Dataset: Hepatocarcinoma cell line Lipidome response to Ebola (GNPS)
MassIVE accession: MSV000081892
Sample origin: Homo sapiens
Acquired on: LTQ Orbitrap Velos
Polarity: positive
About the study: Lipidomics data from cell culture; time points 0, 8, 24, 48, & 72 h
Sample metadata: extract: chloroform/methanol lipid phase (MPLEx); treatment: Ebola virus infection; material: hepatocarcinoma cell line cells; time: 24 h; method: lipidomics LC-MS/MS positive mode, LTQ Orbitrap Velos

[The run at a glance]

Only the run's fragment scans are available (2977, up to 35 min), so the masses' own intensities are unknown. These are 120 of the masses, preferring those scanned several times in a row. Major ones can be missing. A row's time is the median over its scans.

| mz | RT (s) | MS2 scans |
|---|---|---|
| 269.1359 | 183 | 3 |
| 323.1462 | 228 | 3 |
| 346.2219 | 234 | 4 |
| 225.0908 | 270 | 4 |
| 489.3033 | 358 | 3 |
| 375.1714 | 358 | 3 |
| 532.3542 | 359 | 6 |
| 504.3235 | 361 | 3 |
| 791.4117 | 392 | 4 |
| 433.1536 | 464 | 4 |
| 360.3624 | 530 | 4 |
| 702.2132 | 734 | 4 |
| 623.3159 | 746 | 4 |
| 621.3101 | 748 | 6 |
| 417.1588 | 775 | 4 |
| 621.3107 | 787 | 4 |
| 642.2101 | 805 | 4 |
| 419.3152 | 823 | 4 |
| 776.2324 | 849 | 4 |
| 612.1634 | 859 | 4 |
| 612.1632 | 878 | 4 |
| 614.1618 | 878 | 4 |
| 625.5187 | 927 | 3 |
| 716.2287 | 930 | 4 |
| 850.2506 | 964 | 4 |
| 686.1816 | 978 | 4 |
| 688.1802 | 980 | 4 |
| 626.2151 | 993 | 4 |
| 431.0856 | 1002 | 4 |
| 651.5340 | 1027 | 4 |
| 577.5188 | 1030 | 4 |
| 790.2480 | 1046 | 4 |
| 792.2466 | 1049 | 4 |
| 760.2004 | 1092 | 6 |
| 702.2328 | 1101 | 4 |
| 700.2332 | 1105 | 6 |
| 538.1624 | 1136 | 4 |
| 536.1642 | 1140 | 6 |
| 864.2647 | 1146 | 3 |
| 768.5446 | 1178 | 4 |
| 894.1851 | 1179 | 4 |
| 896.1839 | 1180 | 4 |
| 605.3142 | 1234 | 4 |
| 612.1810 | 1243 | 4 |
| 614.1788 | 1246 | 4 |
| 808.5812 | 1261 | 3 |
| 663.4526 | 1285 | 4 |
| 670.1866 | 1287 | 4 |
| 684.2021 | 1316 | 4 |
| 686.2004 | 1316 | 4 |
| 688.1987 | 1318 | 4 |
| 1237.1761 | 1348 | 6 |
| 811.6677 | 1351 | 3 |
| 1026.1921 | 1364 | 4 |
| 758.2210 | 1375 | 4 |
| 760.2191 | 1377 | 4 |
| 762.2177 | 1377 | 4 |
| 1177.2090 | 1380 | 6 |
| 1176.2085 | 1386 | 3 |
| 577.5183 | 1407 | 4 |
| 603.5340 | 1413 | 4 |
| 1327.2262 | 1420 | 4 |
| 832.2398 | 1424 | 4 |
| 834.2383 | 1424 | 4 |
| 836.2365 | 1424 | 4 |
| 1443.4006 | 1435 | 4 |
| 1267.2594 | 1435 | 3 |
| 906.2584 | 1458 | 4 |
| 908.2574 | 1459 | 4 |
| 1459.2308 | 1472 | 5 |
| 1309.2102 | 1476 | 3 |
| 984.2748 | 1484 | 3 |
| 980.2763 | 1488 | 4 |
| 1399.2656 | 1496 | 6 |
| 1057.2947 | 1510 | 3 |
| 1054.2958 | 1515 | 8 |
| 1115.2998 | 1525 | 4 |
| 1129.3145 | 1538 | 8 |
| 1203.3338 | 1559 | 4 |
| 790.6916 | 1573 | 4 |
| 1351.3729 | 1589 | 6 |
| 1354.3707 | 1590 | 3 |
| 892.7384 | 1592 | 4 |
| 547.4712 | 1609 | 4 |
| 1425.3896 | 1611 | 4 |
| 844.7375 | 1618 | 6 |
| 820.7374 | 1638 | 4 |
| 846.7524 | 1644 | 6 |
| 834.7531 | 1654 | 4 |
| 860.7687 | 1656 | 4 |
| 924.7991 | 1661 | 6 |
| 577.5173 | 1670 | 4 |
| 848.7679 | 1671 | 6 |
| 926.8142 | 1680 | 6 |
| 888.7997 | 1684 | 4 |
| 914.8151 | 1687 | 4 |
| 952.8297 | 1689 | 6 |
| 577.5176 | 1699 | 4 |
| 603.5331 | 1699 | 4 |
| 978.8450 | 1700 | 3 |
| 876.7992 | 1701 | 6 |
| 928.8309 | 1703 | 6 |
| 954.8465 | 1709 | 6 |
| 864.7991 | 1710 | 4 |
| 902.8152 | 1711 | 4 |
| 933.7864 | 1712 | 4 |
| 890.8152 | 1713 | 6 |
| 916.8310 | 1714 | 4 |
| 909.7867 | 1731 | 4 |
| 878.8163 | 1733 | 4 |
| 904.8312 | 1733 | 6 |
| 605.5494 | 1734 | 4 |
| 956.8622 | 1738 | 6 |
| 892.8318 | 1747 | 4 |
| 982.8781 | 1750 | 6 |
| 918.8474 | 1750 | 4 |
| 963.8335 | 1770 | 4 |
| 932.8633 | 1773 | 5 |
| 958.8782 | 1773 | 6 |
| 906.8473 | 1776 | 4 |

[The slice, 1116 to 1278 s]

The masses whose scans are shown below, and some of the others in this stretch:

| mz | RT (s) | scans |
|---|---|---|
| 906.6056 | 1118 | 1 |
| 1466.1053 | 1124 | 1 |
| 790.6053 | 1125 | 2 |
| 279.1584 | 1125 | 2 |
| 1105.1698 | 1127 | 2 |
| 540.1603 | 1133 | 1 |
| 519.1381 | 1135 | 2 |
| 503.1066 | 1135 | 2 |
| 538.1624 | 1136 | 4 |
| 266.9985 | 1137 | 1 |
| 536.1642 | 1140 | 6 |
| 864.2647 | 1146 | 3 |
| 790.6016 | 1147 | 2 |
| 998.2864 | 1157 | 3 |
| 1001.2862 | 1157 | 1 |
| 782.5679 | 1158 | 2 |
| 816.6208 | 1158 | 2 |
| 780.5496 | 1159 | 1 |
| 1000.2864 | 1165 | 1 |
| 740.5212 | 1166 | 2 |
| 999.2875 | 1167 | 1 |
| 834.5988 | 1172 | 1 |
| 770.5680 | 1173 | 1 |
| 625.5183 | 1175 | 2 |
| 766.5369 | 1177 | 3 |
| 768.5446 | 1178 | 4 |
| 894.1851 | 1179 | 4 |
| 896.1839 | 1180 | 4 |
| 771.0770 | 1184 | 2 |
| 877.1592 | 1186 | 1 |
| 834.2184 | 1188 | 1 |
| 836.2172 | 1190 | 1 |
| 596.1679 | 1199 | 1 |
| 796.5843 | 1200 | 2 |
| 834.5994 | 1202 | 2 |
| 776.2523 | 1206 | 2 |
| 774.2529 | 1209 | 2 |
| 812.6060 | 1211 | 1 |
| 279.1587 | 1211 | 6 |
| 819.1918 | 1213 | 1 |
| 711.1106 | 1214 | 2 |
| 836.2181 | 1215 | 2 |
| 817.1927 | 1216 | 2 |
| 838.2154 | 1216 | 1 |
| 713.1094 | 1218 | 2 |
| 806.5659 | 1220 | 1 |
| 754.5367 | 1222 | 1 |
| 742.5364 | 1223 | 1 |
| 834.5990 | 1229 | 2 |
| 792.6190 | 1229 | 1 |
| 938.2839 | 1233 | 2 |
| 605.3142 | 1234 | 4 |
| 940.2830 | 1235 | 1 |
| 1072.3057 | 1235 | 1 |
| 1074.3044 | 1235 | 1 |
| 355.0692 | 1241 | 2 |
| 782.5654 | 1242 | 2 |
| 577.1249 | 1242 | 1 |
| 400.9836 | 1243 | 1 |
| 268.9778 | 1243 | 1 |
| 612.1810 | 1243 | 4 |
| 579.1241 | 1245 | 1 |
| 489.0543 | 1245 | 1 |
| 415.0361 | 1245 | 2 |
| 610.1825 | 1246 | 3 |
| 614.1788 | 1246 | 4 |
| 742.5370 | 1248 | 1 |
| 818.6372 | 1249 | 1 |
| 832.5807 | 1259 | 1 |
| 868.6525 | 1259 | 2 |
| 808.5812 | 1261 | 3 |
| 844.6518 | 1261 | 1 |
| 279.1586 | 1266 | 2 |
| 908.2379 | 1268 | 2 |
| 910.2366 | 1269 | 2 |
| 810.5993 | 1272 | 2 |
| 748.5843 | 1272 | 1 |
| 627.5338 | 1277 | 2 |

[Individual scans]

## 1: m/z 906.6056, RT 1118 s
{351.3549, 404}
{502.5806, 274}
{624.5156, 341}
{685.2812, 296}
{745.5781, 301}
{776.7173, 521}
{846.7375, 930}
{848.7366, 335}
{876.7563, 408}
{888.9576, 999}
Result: Ion formula probably C47H89NO13P+. Much of the strong signal is not assigned to this ion.

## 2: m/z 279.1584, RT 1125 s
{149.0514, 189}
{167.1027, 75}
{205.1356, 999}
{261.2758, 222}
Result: Composition C16H23O4+; not identified further. A better scan would help confirm this. Much of the strong signal is not assigned to this ion.

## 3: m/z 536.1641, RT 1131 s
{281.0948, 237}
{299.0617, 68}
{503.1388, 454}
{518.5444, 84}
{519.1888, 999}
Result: Likely siloxane background ion. A better scan would help confirm this. (p = 0.93)

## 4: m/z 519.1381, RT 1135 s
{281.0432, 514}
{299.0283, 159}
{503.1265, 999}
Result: Likely siloxane background ion. A better scan would help confirm this. (p = 0.93)

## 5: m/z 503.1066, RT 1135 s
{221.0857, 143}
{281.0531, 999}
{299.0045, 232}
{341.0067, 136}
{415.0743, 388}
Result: Likely siloxane background ion. A better scan would help confirm this. (p = 0.93)

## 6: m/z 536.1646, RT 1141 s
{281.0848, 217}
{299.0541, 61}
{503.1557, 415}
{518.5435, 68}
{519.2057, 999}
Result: Likely siloxane background ion. A better scan would help confirm this. (p = 0.93)

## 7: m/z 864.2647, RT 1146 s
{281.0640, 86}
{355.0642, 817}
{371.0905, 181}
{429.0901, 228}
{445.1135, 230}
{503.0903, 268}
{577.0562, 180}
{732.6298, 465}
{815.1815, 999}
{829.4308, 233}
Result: Likely siloxane background ion. A better scan would help confirm this. (p = 0.93)

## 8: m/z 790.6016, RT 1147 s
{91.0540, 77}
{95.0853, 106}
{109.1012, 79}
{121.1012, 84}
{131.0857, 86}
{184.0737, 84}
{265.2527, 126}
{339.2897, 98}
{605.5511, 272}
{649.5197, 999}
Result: Small ions: 131.0857 C10H11+, 121.1012 C9H13+, 109.1012 C8H13+, 95.0853 C7H11+, 91.0540 C7H7+.

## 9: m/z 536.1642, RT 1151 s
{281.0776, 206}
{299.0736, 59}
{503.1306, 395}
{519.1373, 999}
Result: Likely siloxane background ion. A better scan would help confirm this. (p = 0.93)

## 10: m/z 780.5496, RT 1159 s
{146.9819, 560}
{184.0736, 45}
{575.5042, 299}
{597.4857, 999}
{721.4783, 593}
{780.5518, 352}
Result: Likely formula C42H80NO8P ([M+Na]+, ion C42H80NNaO8P+). (p = 0.83). Class: Glycerophospholipids.
Peaks: m/z 146.9819 C2H5NaO4P+; m/z 575.5042 C37H67O4+; m/z 721.4783 C39H71NaO8P+; m/z 780.5518 C42H80NNaO8P+ (precursor)

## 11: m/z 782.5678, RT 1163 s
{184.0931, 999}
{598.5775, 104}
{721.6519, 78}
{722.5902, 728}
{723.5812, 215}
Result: Ion formula probably C44H81NO8P+.

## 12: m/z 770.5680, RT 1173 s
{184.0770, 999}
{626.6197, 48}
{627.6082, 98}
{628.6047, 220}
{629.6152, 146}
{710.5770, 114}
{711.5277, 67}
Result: Composition C43H81NO8P+; not identified further.

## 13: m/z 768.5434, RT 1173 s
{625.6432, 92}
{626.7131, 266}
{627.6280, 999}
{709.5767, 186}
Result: Composition C43H77NO8P+; not identified further. What was isolated is the M+2 isotope of that ion.

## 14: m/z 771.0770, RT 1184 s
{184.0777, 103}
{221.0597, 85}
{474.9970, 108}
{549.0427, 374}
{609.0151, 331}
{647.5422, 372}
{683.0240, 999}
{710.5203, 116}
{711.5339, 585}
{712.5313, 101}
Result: Likely siloxane background ion. A better scan would help confirm this. (p = 0.93)

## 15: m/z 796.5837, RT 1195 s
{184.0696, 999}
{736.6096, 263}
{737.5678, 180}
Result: Ion formula probably C45H83NO8P+.

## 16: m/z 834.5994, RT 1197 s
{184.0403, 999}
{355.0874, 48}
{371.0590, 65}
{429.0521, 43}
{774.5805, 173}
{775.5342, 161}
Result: Likely formula C48H84NO8P ([M+H]+, ion C48H85NO8P+). A better scan would help confirm this. (p = 0.93).
Peaks: m/z 184.0403 C11H6NO2+; m/z 774.5805 C46H81NO6P+

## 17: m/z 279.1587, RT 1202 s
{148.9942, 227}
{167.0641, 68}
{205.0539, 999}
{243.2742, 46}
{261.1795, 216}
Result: Composition C16H23O4+; not identified further. A better scan would help confirm this. Much of the strong signal is not assigned to this ion.

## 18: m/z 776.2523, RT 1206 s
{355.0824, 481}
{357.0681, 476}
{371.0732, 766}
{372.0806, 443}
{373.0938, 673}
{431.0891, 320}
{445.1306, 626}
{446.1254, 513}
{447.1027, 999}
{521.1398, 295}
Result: Likely siloxane background ion. A better scan would help confirm this. (p = 0.93)

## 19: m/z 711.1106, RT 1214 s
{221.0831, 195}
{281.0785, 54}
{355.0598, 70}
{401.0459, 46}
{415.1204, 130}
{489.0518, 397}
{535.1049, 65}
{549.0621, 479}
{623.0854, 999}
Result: Likely siloxane background ion. A better scan would help confirm this. (p = 0.93)

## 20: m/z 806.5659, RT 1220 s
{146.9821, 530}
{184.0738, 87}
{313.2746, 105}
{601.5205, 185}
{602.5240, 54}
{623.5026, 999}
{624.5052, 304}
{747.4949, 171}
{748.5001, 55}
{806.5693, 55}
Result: Ion formula probably C44H82NNaO8P+. (p = 0.74). Class: Glycerophospholipids.
Peaks: m/z 146.9821 C2H5NaO4P+; m/z 313.2746 C19H37O3+; m/z 601.5205 C39H69O4+; m/z 747.4949 C41H73NaO8P+; m/z 806.5693 C44H82NNaO8P+ (precursor)

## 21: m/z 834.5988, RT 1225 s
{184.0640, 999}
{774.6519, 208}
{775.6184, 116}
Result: Ion formula probably C48H85NO8P+. A better scan would help confirm this. (p = 0.79)

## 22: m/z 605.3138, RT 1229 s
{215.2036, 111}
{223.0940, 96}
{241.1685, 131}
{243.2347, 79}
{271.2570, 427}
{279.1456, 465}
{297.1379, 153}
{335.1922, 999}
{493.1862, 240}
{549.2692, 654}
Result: Composition C33H51O6P2+; not identified further. A better scan would help confirm this.

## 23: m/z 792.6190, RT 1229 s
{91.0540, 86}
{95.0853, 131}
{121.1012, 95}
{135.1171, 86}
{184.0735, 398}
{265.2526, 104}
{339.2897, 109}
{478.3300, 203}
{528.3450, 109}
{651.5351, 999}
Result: Small ions: 135.1171 C10H15+, 121.1012 C9H13+, 95.0853 C7H11+, 91.0540 C7H7+.

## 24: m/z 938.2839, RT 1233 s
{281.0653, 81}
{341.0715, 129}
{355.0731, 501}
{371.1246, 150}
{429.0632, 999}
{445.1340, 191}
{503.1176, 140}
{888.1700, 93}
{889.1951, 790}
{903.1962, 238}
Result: Likely siloxane background ion. A better scan would help confirm this. (p = 0.93)

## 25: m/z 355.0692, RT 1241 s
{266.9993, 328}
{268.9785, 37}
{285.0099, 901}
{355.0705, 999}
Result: Likely siloxane background ion. (p = 0.95)

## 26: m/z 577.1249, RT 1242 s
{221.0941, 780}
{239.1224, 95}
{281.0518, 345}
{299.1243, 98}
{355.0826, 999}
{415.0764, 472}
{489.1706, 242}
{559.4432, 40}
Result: Likely siloxane background ion. A better scan would help confirm this. (p = 0.93)

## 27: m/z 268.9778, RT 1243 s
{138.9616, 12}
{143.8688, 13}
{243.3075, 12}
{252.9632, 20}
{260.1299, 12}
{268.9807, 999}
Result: Likely inorganic or metal-containing ion. (p = 0.65)

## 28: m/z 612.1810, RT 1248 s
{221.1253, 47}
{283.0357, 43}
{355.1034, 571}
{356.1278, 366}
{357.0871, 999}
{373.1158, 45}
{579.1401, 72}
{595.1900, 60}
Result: Ranked ion formulas (unconfirmed): C29H30N3O12+ 0.22.

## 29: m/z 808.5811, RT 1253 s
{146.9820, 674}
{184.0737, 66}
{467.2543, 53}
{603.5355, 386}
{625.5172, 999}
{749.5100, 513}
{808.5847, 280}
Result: Ion formula probably C44H84NNaO8P+. (p = 0.64). Class: Glycerophospholipids.
Peaks: m/z 146.9820 C2H5NaO4P+; m/z 467.2543 C23H41NaO6P+; m/z 603.5355 C39H71O4+; m/z 749.5100 C41H75NaO8P+; m/z 808.5847 C44H84NNaO8P+ (precursor)

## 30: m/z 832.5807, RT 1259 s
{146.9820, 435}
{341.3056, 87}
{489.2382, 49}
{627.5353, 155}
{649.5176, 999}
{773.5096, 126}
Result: A weak lead: PC 38:4, C46H84NO8P, [M+Na]+. (p = 0.50).
Peaks: m/z 146.9820 C2H5NaO4P+; m/z 341.3056 C21H41O3+; m/z 489.2382 C25H39NaO6P+; m/z 627.5353 C41H71O4+; m/z 773.5096 C43H75NaO8P+

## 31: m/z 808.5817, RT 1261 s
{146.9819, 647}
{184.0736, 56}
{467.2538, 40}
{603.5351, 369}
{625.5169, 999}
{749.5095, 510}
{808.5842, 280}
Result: Ion formula probably C44H84NNaO8P+. (p = 0.64).
Peaks: m/z 146.9819 C2H5NaO4P+; m/z 467.2538 C23H41NaO6P+; m/z 603.5351 C39H71O4+; m/z 749.5095 C41H75NaO8P+; m/z 808.5842 C44H84NNaO8P+ (precursor)

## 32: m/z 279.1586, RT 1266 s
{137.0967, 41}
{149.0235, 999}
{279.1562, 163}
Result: Tentatively Dibutyl phthalate, CCCCOC(=O)c1ccccc1C(=O)OCCCC or a related isomer (C16H22O4, [M+H]+). (p = 0.51). Class: Benzene and substituted derivatives.
Peaks: m/z 137.0967 C9H13O+; m/z 149.0235 C8H5O3+; m/z 279.1562 C16H23O4+ (precursor)

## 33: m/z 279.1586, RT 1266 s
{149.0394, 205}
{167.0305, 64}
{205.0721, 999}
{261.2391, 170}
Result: Composition C16H23O4+; not identified further. A better scan would help confirm this. Much of the strong signal is not assigned to this ion.

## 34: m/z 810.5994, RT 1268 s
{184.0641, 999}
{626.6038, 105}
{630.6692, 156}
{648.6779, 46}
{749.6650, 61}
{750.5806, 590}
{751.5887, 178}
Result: Likely the lipid PC 38:4 (C46H84NO8P, [M+H]+). (p = 0.74).
Peaks: m/z 750.5806 C44H81NO6P+; m/z 751.5887 C44H82NO6P+•

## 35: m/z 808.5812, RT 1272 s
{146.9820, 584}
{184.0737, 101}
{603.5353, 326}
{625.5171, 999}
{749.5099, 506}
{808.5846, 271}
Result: Ion formula probably C44H84NNaO8P+. (p = 0.64).
Peaks: m/z 146.9820 C2H5NaO4P+; m/z 603.5353 C39H71O4+; m/z 749.5099 C41H75NaO8P+; m/z 808.5846 C44H84NNaO8P+ (precursor)

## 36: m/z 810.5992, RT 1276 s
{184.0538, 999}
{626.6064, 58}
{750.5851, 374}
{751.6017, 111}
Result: Ion formula probably C46H85NO8P+. A better scan would help confirm this.

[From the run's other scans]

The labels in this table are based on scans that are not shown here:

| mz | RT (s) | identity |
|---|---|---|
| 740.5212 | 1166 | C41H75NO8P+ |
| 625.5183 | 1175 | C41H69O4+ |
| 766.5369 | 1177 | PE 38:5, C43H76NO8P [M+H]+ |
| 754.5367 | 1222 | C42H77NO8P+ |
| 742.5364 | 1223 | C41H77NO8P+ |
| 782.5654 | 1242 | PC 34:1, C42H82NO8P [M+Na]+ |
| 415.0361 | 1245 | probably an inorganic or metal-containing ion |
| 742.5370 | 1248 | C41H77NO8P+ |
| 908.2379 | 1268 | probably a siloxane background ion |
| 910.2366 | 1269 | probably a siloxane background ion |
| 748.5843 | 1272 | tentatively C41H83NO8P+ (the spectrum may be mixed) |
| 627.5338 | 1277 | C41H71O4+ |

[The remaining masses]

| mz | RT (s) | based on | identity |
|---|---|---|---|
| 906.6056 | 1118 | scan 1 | tentatively C47H89NO13P+ (the spectrum may be mixed) |
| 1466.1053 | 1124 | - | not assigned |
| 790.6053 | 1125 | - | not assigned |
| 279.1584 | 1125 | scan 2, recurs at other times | probably C16H23O4+ (the spectrum may be mixed) (perhaps background, or a peak's tail) |
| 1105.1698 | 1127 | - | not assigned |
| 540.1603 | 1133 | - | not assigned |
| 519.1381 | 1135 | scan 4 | probably a siloxane background ion |
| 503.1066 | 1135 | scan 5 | probably a siloxane background ion |
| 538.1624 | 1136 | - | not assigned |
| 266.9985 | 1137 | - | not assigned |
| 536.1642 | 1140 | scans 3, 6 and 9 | probably a siloxane background ion |
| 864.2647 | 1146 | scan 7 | probably a siloxane background ion |
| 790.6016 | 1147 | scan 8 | not assigned |
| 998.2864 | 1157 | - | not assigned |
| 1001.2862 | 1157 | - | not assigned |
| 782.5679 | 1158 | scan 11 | tentatively C44H81NO8P+ |
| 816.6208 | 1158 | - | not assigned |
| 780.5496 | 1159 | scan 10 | probably C42H80NO8P [M+Na]+ |
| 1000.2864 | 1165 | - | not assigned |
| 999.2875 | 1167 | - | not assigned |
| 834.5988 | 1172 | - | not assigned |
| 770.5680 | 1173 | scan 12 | probably C43H81NO8P+ |
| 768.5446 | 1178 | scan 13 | perhaps an isotope peak of C43H77NO8P+ |
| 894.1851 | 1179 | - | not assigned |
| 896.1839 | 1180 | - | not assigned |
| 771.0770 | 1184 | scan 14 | probably a siloxane background ion |
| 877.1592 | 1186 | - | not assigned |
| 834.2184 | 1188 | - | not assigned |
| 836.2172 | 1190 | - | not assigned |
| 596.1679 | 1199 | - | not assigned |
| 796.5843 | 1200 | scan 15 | tentatively C45H83NO8P+ |
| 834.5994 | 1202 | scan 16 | probably C48H84NO8P [M+H]+ |
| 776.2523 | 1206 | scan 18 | probably a siloxane background ion |
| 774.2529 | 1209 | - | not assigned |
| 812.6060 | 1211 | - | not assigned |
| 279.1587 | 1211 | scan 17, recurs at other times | probably C16H23O4+ (the spectrum may be mixed) (perhaps background, or a peak's tail) |
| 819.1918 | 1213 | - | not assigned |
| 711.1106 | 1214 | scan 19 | probably a siloxane background ion |
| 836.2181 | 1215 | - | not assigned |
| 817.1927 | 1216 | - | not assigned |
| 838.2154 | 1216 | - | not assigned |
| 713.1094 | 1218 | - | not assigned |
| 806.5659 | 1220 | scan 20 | tentatively C44H82NNaO8P+ |
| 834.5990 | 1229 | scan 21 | tentatively C48H85NO8P+ |
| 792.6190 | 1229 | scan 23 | not assigned |
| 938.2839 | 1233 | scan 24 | probably a siloxane background ion |
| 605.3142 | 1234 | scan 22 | probably C33H51O6P2+ |
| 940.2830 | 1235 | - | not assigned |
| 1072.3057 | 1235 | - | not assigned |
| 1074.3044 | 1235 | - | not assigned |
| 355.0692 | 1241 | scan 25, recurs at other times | probably a siloxane background ion (perhaps background, or a peak's tail) |
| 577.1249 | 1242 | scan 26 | probably a siloxane background ion |
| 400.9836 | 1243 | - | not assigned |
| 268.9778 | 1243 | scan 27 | probably an inorganic or metal-containing ion |
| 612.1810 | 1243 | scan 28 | not assigned |
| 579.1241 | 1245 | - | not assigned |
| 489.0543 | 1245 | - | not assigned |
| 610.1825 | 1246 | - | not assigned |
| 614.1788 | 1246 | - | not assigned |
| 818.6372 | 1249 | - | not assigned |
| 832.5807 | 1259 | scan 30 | tentatively PC 38:4, C46H84NO8P [M+Na]+ |
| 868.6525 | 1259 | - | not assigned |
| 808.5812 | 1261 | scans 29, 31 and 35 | tentatively C44H84NNaO8P+ |
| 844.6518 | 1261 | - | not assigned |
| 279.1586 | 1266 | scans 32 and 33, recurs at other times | tentatively Dibutyl phthalate or an isomer, C16H22O4 [M+H]+, usually a lab contaminant (perhaps background, or a peak's tail) |
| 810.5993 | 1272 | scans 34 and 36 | likely PC 38:4, C46H84NO8P [M+H]+ |